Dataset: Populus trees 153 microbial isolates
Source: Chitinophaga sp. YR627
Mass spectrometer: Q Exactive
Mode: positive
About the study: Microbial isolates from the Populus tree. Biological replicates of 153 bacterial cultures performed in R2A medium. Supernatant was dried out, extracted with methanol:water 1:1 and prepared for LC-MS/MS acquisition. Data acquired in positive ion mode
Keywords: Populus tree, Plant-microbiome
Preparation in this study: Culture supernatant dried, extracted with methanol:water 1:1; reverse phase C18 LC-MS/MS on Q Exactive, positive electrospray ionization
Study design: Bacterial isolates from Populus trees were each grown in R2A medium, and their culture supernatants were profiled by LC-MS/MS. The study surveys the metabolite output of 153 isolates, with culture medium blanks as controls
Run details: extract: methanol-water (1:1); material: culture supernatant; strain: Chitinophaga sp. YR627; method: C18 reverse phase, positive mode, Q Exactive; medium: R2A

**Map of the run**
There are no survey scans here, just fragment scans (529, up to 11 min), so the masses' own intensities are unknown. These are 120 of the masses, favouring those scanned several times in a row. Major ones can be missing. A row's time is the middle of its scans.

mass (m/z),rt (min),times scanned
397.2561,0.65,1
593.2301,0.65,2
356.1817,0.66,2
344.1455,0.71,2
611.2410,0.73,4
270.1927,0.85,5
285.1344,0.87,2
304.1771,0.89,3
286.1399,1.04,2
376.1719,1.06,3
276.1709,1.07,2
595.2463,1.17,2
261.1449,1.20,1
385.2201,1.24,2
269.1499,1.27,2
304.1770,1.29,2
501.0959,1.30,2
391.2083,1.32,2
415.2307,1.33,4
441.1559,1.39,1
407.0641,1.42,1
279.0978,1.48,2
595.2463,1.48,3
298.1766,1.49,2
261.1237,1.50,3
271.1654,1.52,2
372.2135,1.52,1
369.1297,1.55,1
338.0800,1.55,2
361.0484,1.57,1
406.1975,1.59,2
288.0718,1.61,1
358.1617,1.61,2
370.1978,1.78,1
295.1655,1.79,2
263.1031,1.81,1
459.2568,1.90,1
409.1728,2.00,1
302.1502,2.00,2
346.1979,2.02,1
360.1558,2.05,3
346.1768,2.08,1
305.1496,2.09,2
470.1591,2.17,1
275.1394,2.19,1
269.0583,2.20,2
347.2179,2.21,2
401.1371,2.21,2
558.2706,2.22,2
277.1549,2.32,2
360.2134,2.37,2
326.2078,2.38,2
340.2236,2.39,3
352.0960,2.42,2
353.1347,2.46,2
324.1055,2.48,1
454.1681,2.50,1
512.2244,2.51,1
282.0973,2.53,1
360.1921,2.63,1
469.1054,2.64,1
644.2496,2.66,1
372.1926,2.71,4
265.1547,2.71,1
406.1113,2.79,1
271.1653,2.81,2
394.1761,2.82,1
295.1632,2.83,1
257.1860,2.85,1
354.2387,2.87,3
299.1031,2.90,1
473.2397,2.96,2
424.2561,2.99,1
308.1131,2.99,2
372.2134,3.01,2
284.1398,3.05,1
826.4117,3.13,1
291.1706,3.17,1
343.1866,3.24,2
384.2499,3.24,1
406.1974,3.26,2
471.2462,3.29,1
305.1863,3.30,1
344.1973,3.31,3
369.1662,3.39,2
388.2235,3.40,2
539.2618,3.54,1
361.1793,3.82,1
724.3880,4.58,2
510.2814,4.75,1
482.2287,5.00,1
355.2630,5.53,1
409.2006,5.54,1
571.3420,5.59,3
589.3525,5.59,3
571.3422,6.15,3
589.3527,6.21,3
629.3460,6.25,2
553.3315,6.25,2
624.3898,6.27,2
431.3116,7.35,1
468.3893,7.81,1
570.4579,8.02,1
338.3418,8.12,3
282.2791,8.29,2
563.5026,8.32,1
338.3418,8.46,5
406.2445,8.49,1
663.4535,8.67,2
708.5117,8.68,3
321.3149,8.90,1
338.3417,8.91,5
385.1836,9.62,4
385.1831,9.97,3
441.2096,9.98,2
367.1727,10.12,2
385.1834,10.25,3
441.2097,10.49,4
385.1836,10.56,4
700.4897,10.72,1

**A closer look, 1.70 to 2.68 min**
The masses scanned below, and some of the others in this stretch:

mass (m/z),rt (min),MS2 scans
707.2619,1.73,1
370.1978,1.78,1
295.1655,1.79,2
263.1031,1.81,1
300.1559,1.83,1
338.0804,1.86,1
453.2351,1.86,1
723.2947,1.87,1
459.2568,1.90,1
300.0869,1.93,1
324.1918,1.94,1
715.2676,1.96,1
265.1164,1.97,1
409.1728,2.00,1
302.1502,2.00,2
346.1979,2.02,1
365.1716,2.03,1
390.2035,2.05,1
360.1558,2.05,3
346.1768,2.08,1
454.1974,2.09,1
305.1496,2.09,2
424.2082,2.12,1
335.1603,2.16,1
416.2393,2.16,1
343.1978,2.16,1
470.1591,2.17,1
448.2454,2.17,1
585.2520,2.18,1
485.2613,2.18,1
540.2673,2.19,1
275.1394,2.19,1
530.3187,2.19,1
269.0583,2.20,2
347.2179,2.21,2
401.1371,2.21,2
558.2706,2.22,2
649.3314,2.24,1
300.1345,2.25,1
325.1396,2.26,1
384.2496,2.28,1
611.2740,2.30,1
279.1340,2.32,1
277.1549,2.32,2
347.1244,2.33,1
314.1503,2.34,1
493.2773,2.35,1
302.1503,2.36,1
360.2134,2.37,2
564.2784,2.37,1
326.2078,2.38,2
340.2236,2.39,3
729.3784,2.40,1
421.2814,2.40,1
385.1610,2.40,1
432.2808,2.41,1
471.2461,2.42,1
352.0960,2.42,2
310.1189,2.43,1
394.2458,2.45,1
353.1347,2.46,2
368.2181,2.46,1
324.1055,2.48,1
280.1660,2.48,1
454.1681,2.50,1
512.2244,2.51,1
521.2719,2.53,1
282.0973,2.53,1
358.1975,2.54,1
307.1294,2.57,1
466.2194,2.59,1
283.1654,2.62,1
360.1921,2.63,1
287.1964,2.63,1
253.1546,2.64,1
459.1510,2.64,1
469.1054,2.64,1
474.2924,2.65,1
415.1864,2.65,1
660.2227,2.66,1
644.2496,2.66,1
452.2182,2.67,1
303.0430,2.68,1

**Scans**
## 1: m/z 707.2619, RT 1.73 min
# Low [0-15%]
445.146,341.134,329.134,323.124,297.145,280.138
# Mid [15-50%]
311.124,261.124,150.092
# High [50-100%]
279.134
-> Low-mass fragments fit 150.092 C9H12NO+. Candidate ion formulas, none certain: C28H43N4O17+, score 0.45.

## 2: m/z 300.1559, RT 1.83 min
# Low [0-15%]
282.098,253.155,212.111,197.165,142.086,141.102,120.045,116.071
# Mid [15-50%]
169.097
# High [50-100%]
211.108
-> Ion C13H22N3O5+, likely [M+H]+ of C13H21N3O5; structure open.
Assigned peaks: 141.102: C7H13N2O+ loss of C6H9NO4; 169.097: C8H13N2O2+ loss of C5H9NO3; 211.108: C10H15N2O3+ loss of C3H7NO2

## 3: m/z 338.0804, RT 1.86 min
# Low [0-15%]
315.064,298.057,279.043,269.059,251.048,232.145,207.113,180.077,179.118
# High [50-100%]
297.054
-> Candidate ion formulas, none certain: C14H16N3O5S+, score 0.42.

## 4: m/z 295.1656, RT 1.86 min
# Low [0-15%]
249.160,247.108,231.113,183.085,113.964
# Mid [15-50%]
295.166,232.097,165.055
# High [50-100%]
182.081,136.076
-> [M+H]+ of C15H22N2O4; a weak lead is H-Tyr-Leu-OH, CC(C)CC(NC(=O)C(N)Cc1ccc(O)cc1)C(=O)O or something close to it. Class: Carboxylic acids and derivatives.
Assigned peaks: 136.076: C8H10NO+ loss of C7H13NO3; 165.055: C9H9O3+ loss of C6H14N2O; 182.081: C9H12NO3+ loss of C6H11NO; 231.113: C13H15N2O2+; 232.097: C13H14NO3+; 247.108: C13H15N2O3+; 249.160: C14H21N2O2+ loss of CH2O2; 295.166: precursor

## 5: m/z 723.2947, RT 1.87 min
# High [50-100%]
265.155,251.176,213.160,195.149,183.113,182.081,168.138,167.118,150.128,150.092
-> Low-mass fragments fit 168.138 C10H18NO+, 167.118 C9H15N2O+, 150.128 C10H16N+, 150.092 C9H12NO+.

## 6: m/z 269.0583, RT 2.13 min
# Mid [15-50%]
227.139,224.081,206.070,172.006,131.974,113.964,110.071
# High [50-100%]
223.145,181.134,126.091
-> Low-mass fragments fit 126.091 C7H12NO+.

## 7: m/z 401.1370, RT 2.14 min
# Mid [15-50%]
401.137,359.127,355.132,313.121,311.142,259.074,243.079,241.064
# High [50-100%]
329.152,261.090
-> Probably not a sample metabolite as such: iron adduct ion, FeC16H29N2O6+.

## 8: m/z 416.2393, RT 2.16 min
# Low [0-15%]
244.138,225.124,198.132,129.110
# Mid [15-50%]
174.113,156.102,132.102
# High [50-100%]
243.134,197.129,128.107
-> Ion C19H34N3O7+, likely [M+H]+ of C19H33N3O7; structure open.
Assigned peaks: 128.107: C7H14NO+; 132.102: C6H14NO2+; 156.102: C8H14NO2+; 174.113: C8H16NO3+; 197.129: C10H17N2O2+; 225.124: C11H17N2O3+ loss of C8H17NO4; 243.134: C11H19N2O4+ loss of C8H15NO3

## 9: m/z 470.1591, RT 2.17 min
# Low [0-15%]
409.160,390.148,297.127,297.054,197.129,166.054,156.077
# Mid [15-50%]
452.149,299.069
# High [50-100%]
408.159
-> Precursor loses H2O to 452.149. Candidate ion formulas, none certain: C20H28N3O8S+, score 0.75. The first would be C20H27N3O8S as [M+H]+. If C20H28N3O8S+: fragment formulas: 452.149 C20H26N3O7S+, 408.159 C19H26N3O5S+, 390.148 C19H24N3O4S+, 299.069 C12H15N2O5S+, 297.127 C14H21N2O3S+, 297.054 C12H13N2O5S+, 197.129 C10H17N2O2+, 166.054 C5H12NO3S+, 156.077 C6H10N3O2+.

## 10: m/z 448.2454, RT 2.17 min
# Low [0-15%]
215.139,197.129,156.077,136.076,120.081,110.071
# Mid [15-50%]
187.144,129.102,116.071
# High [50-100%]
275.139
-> Low-mass fragments fit 156.077 C6H10N3O2+, 136.076 C8H10NO+, 129.102 C6H13N2O+, 120.081 C8H10N+, 116.071 C5H10NO2+, 110.071 C5H8N3+.

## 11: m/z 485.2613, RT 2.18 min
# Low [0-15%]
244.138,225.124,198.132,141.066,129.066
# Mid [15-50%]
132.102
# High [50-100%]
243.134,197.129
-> The ion is C22H37N4O8+.
Assigned peaks: 132.102: C6H14NO2+; 197.129: C10H17N2O2+; 225.124: C11H17N2O3+; 243.134: C11H19N2O4+

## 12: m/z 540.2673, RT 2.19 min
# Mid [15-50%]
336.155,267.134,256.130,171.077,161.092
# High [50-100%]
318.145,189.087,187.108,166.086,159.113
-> Tentative composition C24H38N5O9+. A better scan would help confirm this.
Assigned peaks: 159.113: C7H15N2O2+; 161.092: C6H13N2O3+; 166.086: C9H12NO2+; 171.077: C7H11N2O3+; 187.108: C8H15N2O3+; 189.087: C7H13N2O4+; 256.130: C11H18N3O4+; 267.134: C13H19N2O4+; 318.145: C16H20N3O4+; 336.155: C16H22N3O5+

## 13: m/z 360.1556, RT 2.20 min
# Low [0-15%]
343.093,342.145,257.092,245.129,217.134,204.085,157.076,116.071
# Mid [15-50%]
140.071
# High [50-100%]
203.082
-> Tentative composition C18H22N3O5+.
Assigned peaks: 140.071: C7H10NO2+; 157.076: C10H9N2+; 203.082: C11H11N2O2+ loss of C7H11NO3; 217.134: C13H17N2O+ loss of C5H5NO4; 342.145: C18H20N3O4+ loss of H2O

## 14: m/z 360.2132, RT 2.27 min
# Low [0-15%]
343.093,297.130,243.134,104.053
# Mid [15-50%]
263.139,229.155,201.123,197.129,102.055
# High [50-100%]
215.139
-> Ion C16H30N3O6+, likely [M+H]+ of C16H29N3O6; structure open.
Assigned peaks: 102.055: C4H8NO2+; 197.129: C10H17N2O2+ loss of C6H13NO4; 201.123: C9H17N2O3+ loss of C7H13NO3; 215.139: C10H19N2O3+ loss of C6H11NO3; 229.155: C11H21N2O3+ loss of C5H9NO3; 243.134: C11H19N2O4+ loss of C5H11NO2; 263.139: C14H19N2O3+

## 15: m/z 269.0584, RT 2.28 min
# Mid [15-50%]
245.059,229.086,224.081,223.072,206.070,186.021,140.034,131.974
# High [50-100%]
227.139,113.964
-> Low-mass fragments fit 140.034 C6H6NO3+.

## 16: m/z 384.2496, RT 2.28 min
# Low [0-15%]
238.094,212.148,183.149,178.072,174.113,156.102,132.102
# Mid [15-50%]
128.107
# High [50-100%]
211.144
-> Ion C19H34N3O5+, likely [M+H]+ of C19H33N3O5; structure open. A better scan would help confirm this.
Assigned peaks: 128.107: C7H14NO+; 132.102: C6H14NO2+; 156.102: C8H14NO2+; 174.113: C8H16NO3+; 211.144: C11H19N2O2+ loss of C8H15NO3

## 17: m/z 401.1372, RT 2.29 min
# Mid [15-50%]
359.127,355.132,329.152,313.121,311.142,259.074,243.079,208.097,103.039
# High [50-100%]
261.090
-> Probably not a sample metabolite as such: iron adduct ion, FeC16H29N2O6+.

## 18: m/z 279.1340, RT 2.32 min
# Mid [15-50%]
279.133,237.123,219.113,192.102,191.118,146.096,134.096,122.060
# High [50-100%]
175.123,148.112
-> Tentative composition C14H19N2O4+.
Assigned peaks: 122.060: C7H8NO+ loss of C7H11NO3; 134.096: C9H12N+ loss of C5H7NO4; 146.096: C10H12N+ loss of C4H7NO4; 148.112: C10H14N+ loss of C4H5NO4; 175.123: C11H15N2+ loss of C3H4O4; 191.118: C11H15N2O+ loss of C3H4O3; 192.102: C11H14NO2+ loss of C3H5NO2; 219.113: C12H15N2O2+ loss of C2H4O2; 237.123: C12H17N2O3+ loss of C2H2O; 279.133: precursor

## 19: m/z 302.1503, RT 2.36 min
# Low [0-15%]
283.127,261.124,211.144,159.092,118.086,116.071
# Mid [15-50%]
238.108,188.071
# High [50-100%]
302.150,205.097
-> [M+H]+ of C16H19N3O3; a weak lead is prolyltryptophan, O=C(O)C(Cc1c[nH]c2ccccc12)NC(=O)C1CCCN1 or something close to it.
Chance of each structure for C16H19N3O3 [M+H]+: prolyltryptophan, O=C(O)C(Cc1c[nH]c2ccccc12)NC(=O)C1CCCN1: 0.35; none of these: 0.65
Assigned peaks: 116.071: C5H10NO2+ loss of C11H10N2O; 118.086: C5H12NO2+ loss of C11H8N2O; 159.092: C10H11N2+ loss of C6H9NO3; 188.071: C11H10NO2+ loss of C5H10N2O; 205.097: C11H13N2O2+ loss of C5H7NO; 261.124: C14H17N2O3+ loss of C2H3N; 302.150: precursor

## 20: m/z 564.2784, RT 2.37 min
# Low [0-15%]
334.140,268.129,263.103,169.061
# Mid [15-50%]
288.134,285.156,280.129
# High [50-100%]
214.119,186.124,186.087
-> Low-mass fragments fit 169.061 C7H9N2O3+.

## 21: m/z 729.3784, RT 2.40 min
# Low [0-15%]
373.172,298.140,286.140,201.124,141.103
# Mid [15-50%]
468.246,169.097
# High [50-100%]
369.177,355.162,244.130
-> Low-mass fragments fit 169.097 C8H13N2O2+, 141.103 C7H13N2O+.

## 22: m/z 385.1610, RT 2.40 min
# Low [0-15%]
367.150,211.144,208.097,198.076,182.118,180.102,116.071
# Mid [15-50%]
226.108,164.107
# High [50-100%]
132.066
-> Tentative composition C17H25N2O8+. A better scan would help confirm this.
Assigned peaks: 116.071: C5H10NO2+; 132.066: C5H10NO3+; 164.107: C10H14NO+; 180.102: C10H14NO2+; 182.118: C10H16NO2+; 208.097: C11H14NO3+ loss of C6H11NO5; 211.144: C11H19N2O2+ loss of C6H6O6; 226.108: C11H16NO4+ loss of C6H9NO4

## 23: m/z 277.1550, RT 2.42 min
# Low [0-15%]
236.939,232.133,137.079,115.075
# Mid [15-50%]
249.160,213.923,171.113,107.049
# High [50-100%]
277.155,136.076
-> Likely Cyclo(Tyr-Leu), CC(C)CC1NC(=O)C(Cc2ccc(O)cc2)NC1=O or a close isomer (C15H20N2O3, [M+H]+). Class: Carboxylic acids and derivatives.
Chance of each structure for C15H20N2O3 [M+H]+: Cyclo(Tyr-Leu), CC(C)CC1NC(=O)C(Cc2ccc(O)cc2)NC1=O: 0.50; CCC(C)C1NC(=O)C(Cc2ccc(O)cc2)NC1=O: 0.15; none of these: 0.35
Assigned peaks: 107.049: C7H7O+ loss of C8H14N2O2; 115.075: C6H11O2+ loss of C9H10N2O; 136.076: C8H10NO+ loss of C7H11NO2; 171.113: C8H15N2O2+ loss of C7H6O; 232.133: C14H18NO2+ loss of CH3NO; 249.160: C14H21N2O2+ loss of CO; 277.155: precursor

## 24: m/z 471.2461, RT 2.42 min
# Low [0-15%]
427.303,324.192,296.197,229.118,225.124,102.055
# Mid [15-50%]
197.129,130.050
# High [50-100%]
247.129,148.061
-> Ion C21H35N4O8+, likely [M+H]+ of C21H34N4O8; structure open. Class: Polypeptides.
Assigned peaks: 102.055: C4H8NO2+; 130.050: C5H8NO3+; 148.061: C5H10NO4+; 197.129: C10H17N2O2+; 225.124: C11H17N2O3+; 229.118: C10H17N2O4+; 247.129: C10H19N2O5+; 296.197: C15H26N3O3+ loss of C6H9NO5; 324.192: C16H26N3O4+ loss of C5H9NO4

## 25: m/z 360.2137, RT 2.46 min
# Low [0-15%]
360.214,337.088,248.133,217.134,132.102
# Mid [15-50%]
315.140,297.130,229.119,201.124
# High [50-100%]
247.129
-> [M+H]+ of C16H29N3O6; a weak lead is Leu-Asp-Ile, CCC(C)C(NC(=O)C(CC(=O)O)NC(=O)C(N)CC(C)C)C(=O)O or something close to it.
Assigned peaks: 132.102: C6H14NO2+; 201.124: C9H17N2O3+ loss of C7H13NO3; 229.119: C10H17N2O4+ loss of C6H13NO2; 247.129: C10H19N2O5+ loss of C6H11NO; 360.214: precursor

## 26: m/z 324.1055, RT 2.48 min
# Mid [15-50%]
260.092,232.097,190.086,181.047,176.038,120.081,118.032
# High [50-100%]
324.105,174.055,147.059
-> Tentative composition C13H19NNaO7+. This ion alone may not settle the call.

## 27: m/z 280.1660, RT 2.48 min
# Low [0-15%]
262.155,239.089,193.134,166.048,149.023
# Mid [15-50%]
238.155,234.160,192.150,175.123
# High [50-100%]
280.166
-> Ion C14H22N3O3+, likely [M+H]+ of C14H21N3O3; structure open. Class: Carboxylic acids and derivatives.
Assigned peaks: 149.023: C8H5O3+ loss of C6H17N3; 175.123: C11H15N2+ loss of C3H7NO3; 192.150: C11H18N3+ loss of C3H4O3; 193.134: C11H17N2O+ loss of C3H5NO2; 234.160: C13H20N3O+ loss of CH2O2; 238.155: C12H20N3O2+ loss of C2H2O; 262.155: C14H20N3O2+ loss of H2O; 280.166: precursor

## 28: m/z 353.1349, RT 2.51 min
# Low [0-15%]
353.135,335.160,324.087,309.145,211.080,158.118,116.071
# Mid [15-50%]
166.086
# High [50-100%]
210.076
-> Tentatively Cc1cc2nc(C(=O)O)c(=O)n(CC(O)C(O)C(O)CO)c2cc1C (C16H20N2O7, [M+H]+). A better scan would help confirm this.
Chance of each structure for C16H20N2O7 [M+H]+: Cc1cc2nc(C(=O)O)c(=O)n(CC(O)C(O)C(O)CO)c2cc1C: 0.60; none of these: 0.40
Assigned peaks: 116.071: C5H10NO2+; 166.086: C9H12NO2+ loss of C7H9NO5; 210.076: C10H12NO4+ loss of C6H9NO3; 309.145: C15H21N2O5+ loss of CO2; 353.135: precursor

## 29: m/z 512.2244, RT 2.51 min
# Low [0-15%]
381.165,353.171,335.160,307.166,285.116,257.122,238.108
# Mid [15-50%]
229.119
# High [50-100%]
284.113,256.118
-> Candidate ion formulas, none certain: C24H38N3O5S2+, score 0.65. The first would be C24H37N3O5S2 as [M+H]+. If C24H38N3O5S2+: assigned ions: 381.165 C19H29N2O2S2+, 353.171 C18H29N2OS2+, 335.160 C17H23N2O5+, 307.166 C16H23N2O4+, 284.113 C14H22NOS2+, 238.108 C12H16NO4+, 229.119 C10H17N2O4+.

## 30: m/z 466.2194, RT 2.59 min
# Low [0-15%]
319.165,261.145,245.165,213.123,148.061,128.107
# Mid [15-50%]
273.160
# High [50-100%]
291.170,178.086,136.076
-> Ion C22H32N3O8+, likely [M+H]+ of C22H31N3O8; structure open. Class: Polypeptides.
Assigned peaks: 128.107: C7H14NO+; 136.076: C8H10NO+; 148.061: C5H10NO4+; 178.086: C10H12NO2+; 213.123: C10H17N2O3+; 245.165: C15H21N2O+; 261.145: C11H21N2O5+; 273.160: C16H21N2O2+ loss of C6H11NO6; 291.170: C16H23N2O3+ loss of C6H9NO5; 319.165: C17H23N2O4+ loss of C5H9NO4

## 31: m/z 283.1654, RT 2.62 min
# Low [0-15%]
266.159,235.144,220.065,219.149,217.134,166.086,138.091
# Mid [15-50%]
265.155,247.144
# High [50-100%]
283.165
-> Ion C14H23N2O4+, likely [M+H]+ of C14H22N2O4; structure open.
Assigned peaks: 138.091: C8H12NO+ loss of C6H11NO3; 166.086: C9H12NO2+ loss of C5H11NO2; 217.134: C13H17N2O+; 219.149: C13H19N2O+ loss of CH2O2 + H2O; 235.144: C13H19N2O2+ loss of CH4O2; 247.144: C14H19N2O2+ loss of 2 H2O; 265.155: C14H21N2O3+ loss of H2O; 283.165: precursor

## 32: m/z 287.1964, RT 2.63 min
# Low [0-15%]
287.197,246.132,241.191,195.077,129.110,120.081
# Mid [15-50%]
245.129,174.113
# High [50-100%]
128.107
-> Ion C14H27N2O4+, likely [M+H]+ of C14H26N2O4; structure open. Class: Carboxylic acids and derivatives.
Assigned peaks: 128.107: C7H14NO+ loss of C7H13NO3; 174.113: C8H16NO3+ loss of C6H11NO; 241.191: C13H25N2O2+ loss of CH2O2; 287.197: precursor

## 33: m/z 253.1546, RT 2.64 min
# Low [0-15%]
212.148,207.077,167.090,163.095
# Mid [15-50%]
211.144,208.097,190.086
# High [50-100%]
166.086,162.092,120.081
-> [M+NH4]+ of C13H17NO3, probably Phe-C4:0, CCCC(=O)NC(Cc1ccccc1)C(=O)O.
Chance of each structure for C13H17NO3 [M+NH4]+: Phe-C4:0, CCCC(=O)NC(Cc1ccccc1)C(=O)O: 0.74; none of these: 0.26
Assigned peaks: 120.081: C8H10N+ phenylalanine immonium; 162.092: C10H12NO+ loss of C3H9NO2; 166.086: C9H12NO2+ loss of C4H9NO; 190.086: C11H12NO2+; 208.097: C11H14NO3+ loss of C2H7N; 211.144: C11H19N2O2+ loss of C2H2O

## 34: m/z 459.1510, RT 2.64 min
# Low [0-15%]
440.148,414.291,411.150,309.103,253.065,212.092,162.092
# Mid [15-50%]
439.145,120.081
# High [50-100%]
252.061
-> Precursor loses HF to 439.145. Low-mass fragments fit 120.081 C8H10N+. Possible markers: 120.081 (phenylalanine immonium).

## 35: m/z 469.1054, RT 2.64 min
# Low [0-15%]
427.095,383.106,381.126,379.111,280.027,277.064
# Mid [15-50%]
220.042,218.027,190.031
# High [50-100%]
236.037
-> Precursor loses C2H2O to 427.095, C3H2O3 to 383.106.

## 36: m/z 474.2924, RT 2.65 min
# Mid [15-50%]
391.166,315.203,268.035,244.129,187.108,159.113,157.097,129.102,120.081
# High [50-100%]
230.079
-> Ion C21H40N5O7+, likely [M+H]+ of C21H39N5O7; structure open.
Assigned peaks: 120.081: C8H10N+; 129.102: C6H13N2O+; 157.097: C7H13N2O2+; 159.113: C7H15N2O2+; 187.108: C8H15N2O3+; 244.129: C10H18N3O4+; 315.203: C14H27N4O4+ loss of C7H13NO3

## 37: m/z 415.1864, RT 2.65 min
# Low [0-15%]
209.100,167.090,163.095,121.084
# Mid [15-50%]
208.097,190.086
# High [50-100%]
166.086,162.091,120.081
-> The ion is C22H27N2O6+. Class: Carboxylic acids and derivatives.
Assigned peaks: 120.081: C8H10N+; 162.091: C10H12NO+; 166.086: C9H12NO2+; 190.086: C11H12NO2+; 208.097: C11H14NO3+

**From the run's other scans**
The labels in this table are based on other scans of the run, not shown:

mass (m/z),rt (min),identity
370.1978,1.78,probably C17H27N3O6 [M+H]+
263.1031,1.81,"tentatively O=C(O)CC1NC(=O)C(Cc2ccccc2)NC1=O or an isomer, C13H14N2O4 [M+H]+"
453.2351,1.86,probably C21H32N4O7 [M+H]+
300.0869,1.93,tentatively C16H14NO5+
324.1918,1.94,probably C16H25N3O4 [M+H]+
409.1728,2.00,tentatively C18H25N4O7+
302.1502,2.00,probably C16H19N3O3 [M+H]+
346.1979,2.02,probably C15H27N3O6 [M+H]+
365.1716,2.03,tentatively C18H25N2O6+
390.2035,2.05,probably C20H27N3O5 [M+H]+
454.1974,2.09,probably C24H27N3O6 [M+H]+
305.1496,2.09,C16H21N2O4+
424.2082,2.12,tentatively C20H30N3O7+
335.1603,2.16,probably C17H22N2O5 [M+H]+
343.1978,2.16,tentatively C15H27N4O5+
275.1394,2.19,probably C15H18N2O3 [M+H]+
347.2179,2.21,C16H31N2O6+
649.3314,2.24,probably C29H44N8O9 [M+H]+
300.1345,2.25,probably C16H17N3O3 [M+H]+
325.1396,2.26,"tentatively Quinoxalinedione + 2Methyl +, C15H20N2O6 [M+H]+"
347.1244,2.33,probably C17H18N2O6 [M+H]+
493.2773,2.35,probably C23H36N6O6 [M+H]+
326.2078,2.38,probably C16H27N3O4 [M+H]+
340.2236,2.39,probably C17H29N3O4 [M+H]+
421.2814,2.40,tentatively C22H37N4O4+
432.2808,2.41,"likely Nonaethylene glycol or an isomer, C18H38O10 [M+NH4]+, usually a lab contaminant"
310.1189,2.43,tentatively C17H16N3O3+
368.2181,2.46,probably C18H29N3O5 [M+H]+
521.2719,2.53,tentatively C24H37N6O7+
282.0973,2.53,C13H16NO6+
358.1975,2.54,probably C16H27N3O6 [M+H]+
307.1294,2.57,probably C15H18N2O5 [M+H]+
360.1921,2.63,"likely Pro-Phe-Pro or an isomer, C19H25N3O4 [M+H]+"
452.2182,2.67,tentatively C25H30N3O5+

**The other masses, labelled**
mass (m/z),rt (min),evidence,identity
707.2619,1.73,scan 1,unlabelled
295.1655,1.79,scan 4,"tentatively H-Tyr-Leu-OH or an isomer, C15H22N2O4 [M+H]+"
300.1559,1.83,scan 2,probably C13H21N3O5 [M+H]+
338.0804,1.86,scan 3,unlabelled
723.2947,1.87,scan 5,unlabelled
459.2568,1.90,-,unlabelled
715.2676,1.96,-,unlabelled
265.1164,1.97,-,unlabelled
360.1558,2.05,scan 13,tentatively C18H22N3O5+
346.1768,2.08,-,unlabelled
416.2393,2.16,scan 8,probably C19H33N3O7 [M+H]+
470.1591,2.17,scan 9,unlabelled
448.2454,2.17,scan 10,unlabelled
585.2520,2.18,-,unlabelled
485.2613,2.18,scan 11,C22H37N4O8+
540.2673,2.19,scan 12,tentatively C24H38N5O9+
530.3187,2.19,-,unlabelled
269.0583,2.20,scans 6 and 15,unlabelled
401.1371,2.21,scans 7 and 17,probably an iron adduct ion
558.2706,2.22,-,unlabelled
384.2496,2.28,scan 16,probably C19H33N3O5 [M+H]+
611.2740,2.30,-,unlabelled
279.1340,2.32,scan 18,tentatively C14H19N2O4+
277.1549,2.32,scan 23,"likely Cyclo(Tyr-Leu) or an isomer, C15H20N2O3 [M+H]+"
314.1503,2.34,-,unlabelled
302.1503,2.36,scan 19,"tentatively prolyltryptophan or an isomer, C16H19N3O3 [M+H]+"
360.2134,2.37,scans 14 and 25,"tentatively Leu-Asp-Ile or an isomer, C16H29N3O6 [M+H]+"
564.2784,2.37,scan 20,unlabelled
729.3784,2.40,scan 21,unlabelled
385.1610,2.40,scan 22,tentatively C17H25N2O8+
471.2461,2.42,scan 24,probably C21H34N4O8 [M+H]+
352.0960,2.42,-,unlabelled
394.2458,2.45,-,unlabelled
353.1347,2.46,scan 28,"tentatively Cc1cc2nc(C(=O)O)c(=O)n(CC(O)C(O)C(O)CO)c2cc1C, C16H20N2O7 [M+H]+"
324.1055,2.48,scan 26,tentatively C13H19NNaO7+
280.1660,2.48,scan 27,probably C14H21N3O3 [M+H]+
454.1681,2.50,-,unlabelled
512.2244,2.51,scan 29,unlabelled
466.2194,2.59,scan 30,probably C22H31N3O8 [M+H]+
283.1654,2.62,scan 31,probably C14H22N2O4 [M+H]+
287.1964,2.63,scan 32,probably C14H26N2O4 [M+H]+
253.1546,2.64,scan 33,"likely Phe-C4:0, C13H17NO3 [M+NH4]+"
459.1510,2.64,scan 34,unlabelled
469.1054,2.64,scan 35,unlabelled
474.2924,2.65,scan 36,probably C21H39N5O7 [M+H]+
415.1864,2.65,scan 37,C22H27N2O6+
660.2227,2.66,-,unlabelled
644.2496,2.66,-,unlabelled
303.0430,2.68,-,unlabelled